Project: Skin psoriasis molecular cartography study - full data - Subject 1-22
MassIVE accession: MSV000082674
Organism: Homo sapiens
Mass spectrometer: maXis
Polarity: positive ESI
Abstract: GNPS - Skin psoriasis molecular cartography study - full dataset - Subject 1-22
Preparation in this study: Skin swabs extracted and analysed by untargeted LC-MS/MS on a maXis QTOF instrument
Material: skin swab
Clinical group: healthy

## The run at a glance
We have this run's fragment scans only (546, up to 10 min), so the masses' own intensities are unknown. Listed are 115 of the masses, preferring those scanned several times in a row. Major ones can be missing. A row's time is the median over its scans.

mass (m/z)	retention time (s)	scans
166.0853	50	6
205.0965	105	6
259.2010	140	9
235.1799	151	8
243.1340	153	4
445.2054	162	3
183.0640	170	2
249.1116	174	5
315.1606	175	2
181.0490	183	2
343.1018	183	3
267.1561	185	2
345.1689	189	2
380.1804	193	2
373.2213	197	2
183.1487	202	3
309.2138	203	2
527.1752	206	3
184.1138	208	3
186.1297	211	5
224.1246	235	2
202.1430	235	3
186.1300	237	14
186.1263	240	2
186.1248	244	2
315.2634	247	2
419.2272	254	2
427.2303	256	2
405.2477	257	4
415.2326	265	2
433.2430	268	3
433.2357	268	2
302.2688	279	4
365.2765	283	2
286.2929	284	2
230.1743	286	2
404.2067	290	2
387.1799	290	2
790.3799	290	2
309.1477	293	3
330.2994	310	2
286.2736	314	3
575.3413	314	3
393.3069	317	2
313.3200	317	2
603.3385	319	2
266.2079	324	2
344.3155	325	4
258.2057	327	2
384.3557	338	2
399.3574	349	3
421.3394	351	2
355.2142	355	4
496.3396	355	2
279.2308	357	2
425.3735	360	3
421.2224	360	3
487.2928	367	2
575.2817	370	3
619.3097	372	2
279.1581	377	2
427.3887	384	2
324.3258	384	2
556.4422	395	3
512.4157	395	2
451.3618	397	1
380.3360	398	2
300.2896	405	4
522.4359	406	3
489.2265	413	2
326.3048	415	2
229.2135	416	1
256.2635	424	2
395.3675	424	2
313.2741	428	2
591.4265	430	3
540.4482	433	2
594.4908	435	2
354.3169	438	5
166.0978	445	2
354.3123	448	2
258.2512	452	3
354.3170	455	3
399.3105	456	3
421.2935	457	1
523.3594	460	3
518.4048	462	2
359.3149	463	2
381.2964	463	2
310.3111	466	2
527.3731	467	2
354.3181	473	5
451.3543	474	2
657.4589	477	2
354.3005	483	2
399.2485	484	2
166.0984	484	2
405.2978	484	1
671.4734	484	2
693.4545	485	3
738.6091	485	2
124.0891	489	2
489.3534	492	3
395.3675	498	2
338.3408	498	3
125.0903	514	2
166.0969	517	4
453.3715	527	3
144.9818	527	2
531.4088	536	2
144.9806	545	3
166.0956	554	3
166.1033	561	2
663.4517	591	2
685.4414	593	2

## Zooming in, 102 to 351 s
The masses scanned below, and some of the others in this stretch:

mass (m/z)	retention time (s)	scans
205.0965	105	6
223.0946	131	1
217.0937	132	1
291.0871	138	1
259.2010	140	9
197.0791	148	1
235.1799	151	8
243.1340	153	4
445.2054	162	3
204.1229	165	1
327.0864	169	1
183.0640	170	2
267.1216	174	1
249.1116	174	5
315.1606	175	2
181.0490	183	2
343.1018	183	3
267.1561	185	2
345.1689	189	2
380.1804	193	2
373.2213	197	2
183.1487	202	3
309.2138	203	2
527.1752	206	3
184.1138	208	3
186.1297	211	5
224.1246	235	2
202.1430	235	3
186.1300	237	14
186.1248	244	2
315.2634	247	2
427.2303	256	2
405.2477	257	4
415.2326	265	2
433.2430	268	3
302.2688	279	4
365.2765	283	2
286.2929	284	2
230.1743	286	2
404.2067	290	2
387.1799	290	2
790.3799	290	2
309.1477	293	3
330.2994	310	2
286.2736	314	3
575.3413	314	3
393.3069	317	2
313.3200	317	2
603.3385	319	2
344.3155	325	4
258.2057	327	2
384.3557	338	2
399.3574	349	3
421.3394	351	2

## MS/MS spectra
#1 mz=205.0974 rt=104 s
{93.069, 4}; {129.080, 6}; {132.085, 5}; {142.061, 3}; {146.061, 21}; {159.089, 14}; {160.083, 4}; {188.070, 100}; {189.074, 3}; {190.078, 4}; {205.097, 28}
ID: Likely Tryptophan, NC(Cc1c[nH]c2ccccc12)C(=O)O (C11H12N2O2, [M+H]+). Class: Indoles and derivatives.
Chance of each structure for C11H12N2O2 [M+H]+: Tryptophan, NC(Cc1c[nH]c2ccccc12)C(=O)O, p=81% | none of these, p=19%
Peak assignments: 93.069 C7H9+ (loss of C4H4N2O2) | 146.061 C9H8NO+ (loss of C2H5NO) | 188.070 C11H10NO2+ (loss of NH3) | 205.097 C11H13N2O2+ (precursor)

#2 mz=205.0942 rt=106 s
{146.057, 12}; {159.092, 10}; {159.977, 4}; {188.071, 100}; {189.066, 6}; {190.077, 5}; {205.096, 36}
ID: Tentative composition C9H14N2NaO2+. This ion alone may not settle the call.

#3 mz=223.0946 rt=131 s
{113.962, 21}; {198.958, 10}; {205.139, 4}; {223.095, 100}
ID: Tentative composition C12H15O4+. A better scan would help confirm this.

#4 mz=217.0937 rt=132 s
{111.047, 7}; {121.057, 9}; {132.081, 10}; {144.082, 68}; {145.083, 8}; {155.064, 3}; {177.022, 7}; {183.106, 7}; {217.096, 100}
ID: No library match. No confident formula. Precursor loses H2S to 183.106. Fragments with one fitting formula: 132.081 C9H10N+.

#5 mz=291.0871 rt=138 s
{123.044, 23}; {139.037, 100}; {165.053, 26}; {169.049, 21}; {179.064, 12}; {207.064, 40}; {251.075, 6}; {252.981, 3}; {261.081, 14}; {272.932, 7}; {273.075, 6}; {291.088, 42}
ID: The ion is C15H15O6+. A better scan would help confirm this.

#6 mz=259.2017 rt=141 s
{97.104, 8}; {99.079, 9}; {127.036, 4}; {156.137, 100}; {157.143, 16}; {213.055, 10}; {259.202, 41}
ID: Tentative composition C13H27N2O3+. A better scan would help confirm this. Much of the strong signal is not assigned to this ion.

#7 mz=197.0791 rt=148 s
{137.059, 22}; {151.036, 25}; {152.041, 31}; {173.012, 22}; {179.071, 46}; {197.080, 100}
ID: The ion is C10H13O4+. A better scan would help confirm this.

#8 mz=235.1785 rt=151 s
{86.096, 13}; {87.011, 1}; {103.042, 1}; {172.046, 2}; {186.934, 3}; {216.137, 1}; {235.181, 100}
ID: Likely formula C14H22N2O ([M+H]+, ion C14H23N2O+). A better scan would help confirm this.
Peak assignments: 86.096 C5H12N+ (loss of C9H11NO) | 235.181 C14H23N2O+ (precursor)

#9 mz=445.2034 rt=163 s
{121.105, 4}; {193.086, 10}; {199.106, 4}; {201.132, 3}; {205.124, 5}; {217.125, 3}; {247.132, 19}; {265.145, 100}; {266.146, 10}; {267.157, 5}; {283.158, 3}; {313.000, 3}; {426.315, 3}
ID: Likely formula C21H32O10 ([M+H]+, ion C21H33O10+). A better scan would help confirm this.
Chance of each structure for C21H32O10 [M+H]+: dihydrophaseic acid 4-O-glucoside, CC(C=CC1(O)C2(C)COC1(C)CC(OC1OC(CO)C(O)C(O)C1O)C2)=CC(=O)O, p=12% | none of these, p=88%
Peak assignments: 193.086 C11H13O3+ | 205.124 C13H17O2+ | 247.132 C15H19O3+ (loss of C6H14O7) | 265.145 C15H21O4+ (loss of C6H12O6)

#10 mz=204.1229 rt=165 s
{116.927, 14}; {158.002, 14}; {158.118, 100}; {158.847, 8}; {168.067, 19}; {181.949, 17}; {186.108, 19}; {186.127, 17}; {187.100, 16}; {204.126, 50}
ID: The ion is C9H18NO4+.

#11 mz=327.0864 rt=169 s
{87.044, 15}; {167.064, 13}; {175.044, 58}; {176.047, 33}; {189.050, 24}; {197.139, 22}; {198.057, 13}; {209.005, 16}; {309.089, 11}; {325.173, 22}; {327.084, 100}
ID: Tentative composition C18H15O6+. A better scan would help confirm this.

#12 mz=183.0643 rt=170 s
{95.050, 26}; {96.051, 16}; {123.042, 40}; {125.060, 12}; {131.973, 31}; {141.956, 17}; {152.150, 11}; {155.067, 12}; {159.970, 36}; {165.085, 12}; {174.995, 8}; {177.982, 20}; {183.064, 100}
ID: Likely formula C9H10O4 ([M+H]+, ion C9H11O4+). Much of the strong signal is not assigned to this ion.

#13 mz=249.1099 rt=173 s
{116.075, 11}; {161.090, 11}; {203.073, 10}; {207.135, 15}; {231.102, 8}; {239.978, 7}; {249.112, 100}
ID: The ion is C14H17O4+. A better scan would help confirm this.

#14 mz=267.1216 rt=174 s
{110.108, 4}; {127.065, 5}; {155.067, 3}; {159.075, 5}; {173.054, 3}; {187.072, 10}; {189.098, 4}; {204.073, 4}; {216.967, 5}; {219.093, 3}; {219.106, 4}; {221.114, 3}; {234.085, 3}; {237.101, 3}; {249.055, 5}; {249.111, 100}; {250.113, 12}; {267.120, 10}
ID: Tentative composition C14H19O5+. A better scan would help confirm this.
Peak assignments: 249.111 C14H17O4+ (loss of H2O) | 267.120 C14H19O5+ (precursor)

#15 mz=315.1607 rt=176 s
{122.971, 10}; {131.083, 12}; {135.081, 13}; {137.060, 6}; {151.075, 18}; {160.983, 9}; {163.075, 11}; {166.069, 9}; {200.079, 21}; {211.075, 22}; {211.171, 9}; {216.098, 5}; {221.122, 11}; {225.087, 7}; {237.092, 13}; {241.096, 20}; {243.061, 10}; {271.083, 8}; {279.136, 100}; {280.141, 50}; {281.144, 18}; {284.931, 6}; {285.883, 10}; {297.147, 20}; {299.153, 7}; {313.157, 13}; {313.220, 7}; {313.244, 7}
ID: Likely formula C19H22O4 ([M+H]+, ion C19H23O4+). A better scan would help confirm this.
Peak assignments: 135.081 C9H11O+ (loss of C10H12O3) | 137.060 C8H9O2+ (loss of C11H14O2) | 151.075 C9H11O2+ (loss of C10H12O2) | 163.075 C10H11O2+ (loss of C9H12O2) | 211.075 C14H11O2+ (loss of C5H12O2) | 237.092 C16H13O2+ | 279.136 C19H19O2+ (loss of 2 H2O) | 297.147 C19H21O3+ (loss of H2O)

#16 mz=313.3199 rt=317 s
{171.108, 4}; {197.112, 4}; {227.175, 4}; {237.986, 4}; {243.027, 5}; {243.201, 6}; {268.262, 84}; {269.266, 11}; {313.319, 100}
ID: Tentative composition C19H41N2O+.
Chance of each structure for C19H40N2O [M+H]+: N-[3-(dimethylamino)propyl]tetradecanamide, CCCCCCCCCCCCCC(=O)NCCCN(C)C, p=42% | none of these, p=58%
Peak assignments: 268.262 C17H34NO+ (loss of C2H7N) | 313.319 C19H41N2O+ (precursor)

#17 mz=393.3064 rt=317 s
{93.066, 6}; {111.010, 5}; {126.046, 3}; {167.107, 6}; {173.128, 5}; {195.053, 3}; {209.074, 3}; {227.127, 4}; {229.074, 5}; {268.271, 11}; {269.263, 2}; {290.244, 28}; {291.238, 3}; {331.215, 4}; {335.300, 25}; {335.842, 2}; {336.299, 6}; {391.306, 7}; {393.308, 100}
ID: Tentative composition C21H42N2NaO3+. A better scan would help confirm this.

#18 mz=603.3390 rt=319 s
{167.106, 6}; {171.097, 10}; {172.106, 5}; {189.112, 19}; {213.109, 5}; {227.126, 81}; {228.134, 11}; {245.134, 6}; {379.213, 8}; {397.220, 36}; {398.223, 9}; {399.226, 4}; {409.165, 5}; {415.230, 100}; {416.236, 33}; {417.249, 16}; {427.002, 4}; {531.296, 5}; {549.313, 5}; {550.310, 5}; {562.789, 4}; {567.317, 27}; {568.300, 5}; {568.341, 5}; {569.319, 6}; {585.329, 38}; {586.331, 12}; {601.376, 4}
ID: Tentative composition C30H51O12+.
Peak assignments: 167.106 C10H15O2+ | 189.112 C9H17O4+ | 227.126 C12H19O4+ | 245.134 C19H17+ | 379.213 C21H31O6+ | 397.220 C21H33O7+ | 415.230 C21H35O8+ (loss of C9H16O4) | 417.249 C21H37O8+ (loss of C9H14O4) | 531.296 C30H43O8+ | 567.317 C30H47O10+ (loss of 2 H2O) | 585.329 C30H49O11+ (loss of H2O)

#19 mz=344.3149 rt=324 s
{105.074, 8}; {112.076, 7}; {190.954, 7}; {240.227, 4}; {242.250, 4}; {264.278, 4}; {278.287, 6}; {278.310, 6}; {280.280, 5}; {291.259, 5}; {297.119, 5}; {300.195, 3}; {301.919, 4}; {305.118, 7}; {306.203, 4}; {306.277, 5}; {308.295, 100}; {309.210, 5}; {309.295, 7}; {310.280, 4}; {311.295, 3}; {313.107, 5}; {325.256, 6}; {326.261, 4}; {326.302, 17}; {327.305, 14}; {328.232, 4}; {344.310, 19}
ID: Likely formula C20H41NO3 ([M+H]+, ion C20H42NO3+). A better scan would help confirm this.
Peak assignments: 112.076 C6H10NO+ | 308.295 C20H38NO+ (loss of 2 H2O)

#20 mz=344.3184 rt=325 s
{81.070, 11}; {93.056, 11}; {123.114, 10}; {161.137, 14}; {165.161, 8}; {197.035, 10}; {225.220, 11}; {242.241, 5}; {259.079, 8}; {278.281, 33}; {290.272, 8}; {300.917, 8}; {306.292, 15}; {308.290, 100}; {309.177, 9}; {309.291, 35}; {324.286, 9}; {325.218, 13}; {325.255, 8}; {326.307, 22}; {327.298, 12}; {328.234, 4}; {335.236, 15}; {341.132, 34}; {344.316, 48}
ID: The ion is C20H42NO3+. A better scan would help confirm this. Much of the strong signal is not assigned to this ion.

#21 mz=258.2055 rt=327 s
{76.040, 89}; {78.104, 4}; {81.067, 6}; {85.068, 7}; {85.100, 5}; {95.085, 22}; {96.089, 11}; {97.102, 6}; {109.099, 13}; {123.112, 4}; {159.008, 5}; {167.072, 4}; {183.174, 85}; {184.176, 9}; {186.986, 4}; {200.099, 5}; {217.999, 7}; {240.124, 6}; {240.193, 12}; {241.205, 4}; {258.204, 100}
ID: Tentatively N-Lauroylglycine, CCCCCCCCCCCC(=O)NCC(=O)O or a related isomer (C14H27NO3, [M+H]+). A better scan would help confirm this.
Peak assignments: 76.040 C2H6NO2+ (loss of C12H22O) | 95.085 C7H11+ (loss of C7H17NO3) | 183.174 C12H23O+ (loss of C2H5NO2) | 258.204 C14H28NO3+ (precursor)

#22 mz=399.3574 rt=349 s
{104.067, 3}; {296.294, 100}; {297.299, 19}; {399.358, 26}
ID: Likely pendecamaine, CCCCCCCCCCCCCCCC(=O)NCCC[N+](C)(C)CC(=O)[O-] or a close isomer (C23H46N2O3, [M+H]+). A better scan would help confirm this.
Peak assignments: 296.294 C19H38NO+ (loss of C4H9NO2) | 399.358 C23H47N2O3+ (precursor)

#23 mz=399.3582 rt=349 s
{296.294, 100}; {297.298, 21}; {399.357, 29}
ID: Likely pendecamaine, CCCCCCCCCCCCCCCC(=O)NCCC[N+](C)(C)CC(=O)[O-] or a close isomer (C23H46N2O3, [M+H]+). Class: Carboxylic acids and derivatives.
Peak assignments: 296.294 C19H38NO+ (loss of C4H9NO2) | 399.357 C23H47N2O3+ (precursor)

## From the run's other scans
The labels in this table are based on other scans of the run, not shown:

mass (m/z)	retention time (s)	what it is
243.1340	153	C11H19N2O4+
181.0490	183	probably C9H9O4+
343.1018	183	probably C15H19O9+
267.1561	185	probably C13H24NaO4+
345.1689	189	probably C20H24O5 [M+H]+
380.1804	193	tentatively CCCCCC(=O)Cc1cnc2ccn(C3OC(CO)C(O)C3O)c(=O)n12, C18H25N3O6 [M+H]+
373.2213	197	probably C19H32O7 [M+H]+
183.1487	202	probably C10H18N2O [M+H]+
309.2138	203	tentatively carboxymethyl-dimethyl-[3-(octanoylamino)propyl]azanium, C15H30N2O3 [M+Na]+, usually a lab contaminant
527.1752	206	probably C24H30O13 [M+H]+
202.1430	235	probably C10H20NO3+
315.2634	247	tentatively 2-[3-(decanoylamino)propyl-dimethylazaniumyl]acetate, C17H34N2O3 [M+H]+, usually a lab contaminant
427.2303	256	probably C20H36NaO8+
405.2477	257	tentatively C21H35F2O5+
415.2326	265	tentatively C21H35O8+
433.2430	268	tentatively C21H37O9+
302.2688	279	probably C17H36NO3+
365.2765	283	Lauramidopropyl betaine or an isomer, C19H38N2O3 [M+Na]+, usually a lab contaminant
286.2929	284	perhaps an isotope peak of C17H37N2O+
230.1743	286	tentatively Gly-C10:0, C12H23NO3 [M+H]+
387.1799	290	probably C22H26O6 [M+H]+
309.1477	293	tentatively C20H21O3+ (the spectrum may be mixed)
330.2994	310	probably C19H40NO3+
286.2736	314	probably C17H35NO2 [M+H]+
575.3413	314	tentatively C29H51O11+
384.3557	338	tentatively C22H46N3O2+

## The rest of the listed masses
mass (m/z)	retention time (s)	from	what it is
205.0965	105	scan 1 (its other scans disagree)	likely Tryptophan, C11H12N2O2 [M+H]+
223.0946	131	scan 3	tentatively C12H15O4+
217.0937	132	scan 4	unknown
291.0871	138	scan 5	probably C15H15O6+
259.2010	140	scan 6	tentatively C13H27N2O3+ (the spectrum may be mixed)
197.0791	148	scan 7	probably C10H13O4+
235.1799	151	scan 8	probably C14H22N2O [M+H]+
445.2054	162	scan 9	probably C21H32O10 [M+H]+
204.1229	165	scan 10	probably C9H18NO4+
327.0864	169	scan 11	tentatively C18H15O6+
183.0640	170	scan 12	probably C9H10O4 [M+H]+ (the spectrum may be mixed)
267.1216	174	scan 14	tentatively C14H19O5+
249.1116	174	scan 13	probably C14H17O4+
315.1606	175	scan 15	probably C19H22O4 [M+H]+
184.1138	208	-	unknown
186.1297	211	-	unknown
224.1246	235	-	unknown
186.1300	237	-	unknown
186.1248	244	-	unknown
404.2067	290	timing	probably [M+NH4]+ of the molecule that gives 387.1799 (C22H26O6)
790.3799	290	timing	probably [2M+NH4]+ of the molecule that gives 387.1799 (C22H26O6)
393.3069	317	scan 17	tentatively C21H42N2NaO3+
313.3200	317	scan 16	tentatively C19H41N2O+
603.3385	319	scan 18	tentatively C30H51O12+
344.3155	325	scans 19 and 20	probably C20H41NO3 [M+H]+
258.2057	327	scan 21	tentatively N-Lauroylglycine or an isomer, C14H27NO3 [M+H]+
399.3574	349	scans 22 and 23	likely pendecamaine or an isomer, C23H46N2O3 [M+H]+, usually a lab contaminant
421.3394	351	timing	probably [M+Na]+ of the molecule that gives 399.3574 (likely pendecamaine or an isomer), usually a lab contaminant

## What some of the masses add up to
- At 290 s, 3 masses probably come from one molecule, C22H26O6: 387.1799 [M+H]+, 404.2067 [M+NH4]+ and 790.3799 [2M+NH4]+.
- At 349 s, 2 masses probably come from one molecule, likely pendecamaine or an isomer (C23H46N2O3), usually a lab contaminant: 399.3574 [M+H]+ and 421.3394 [M+Na]+.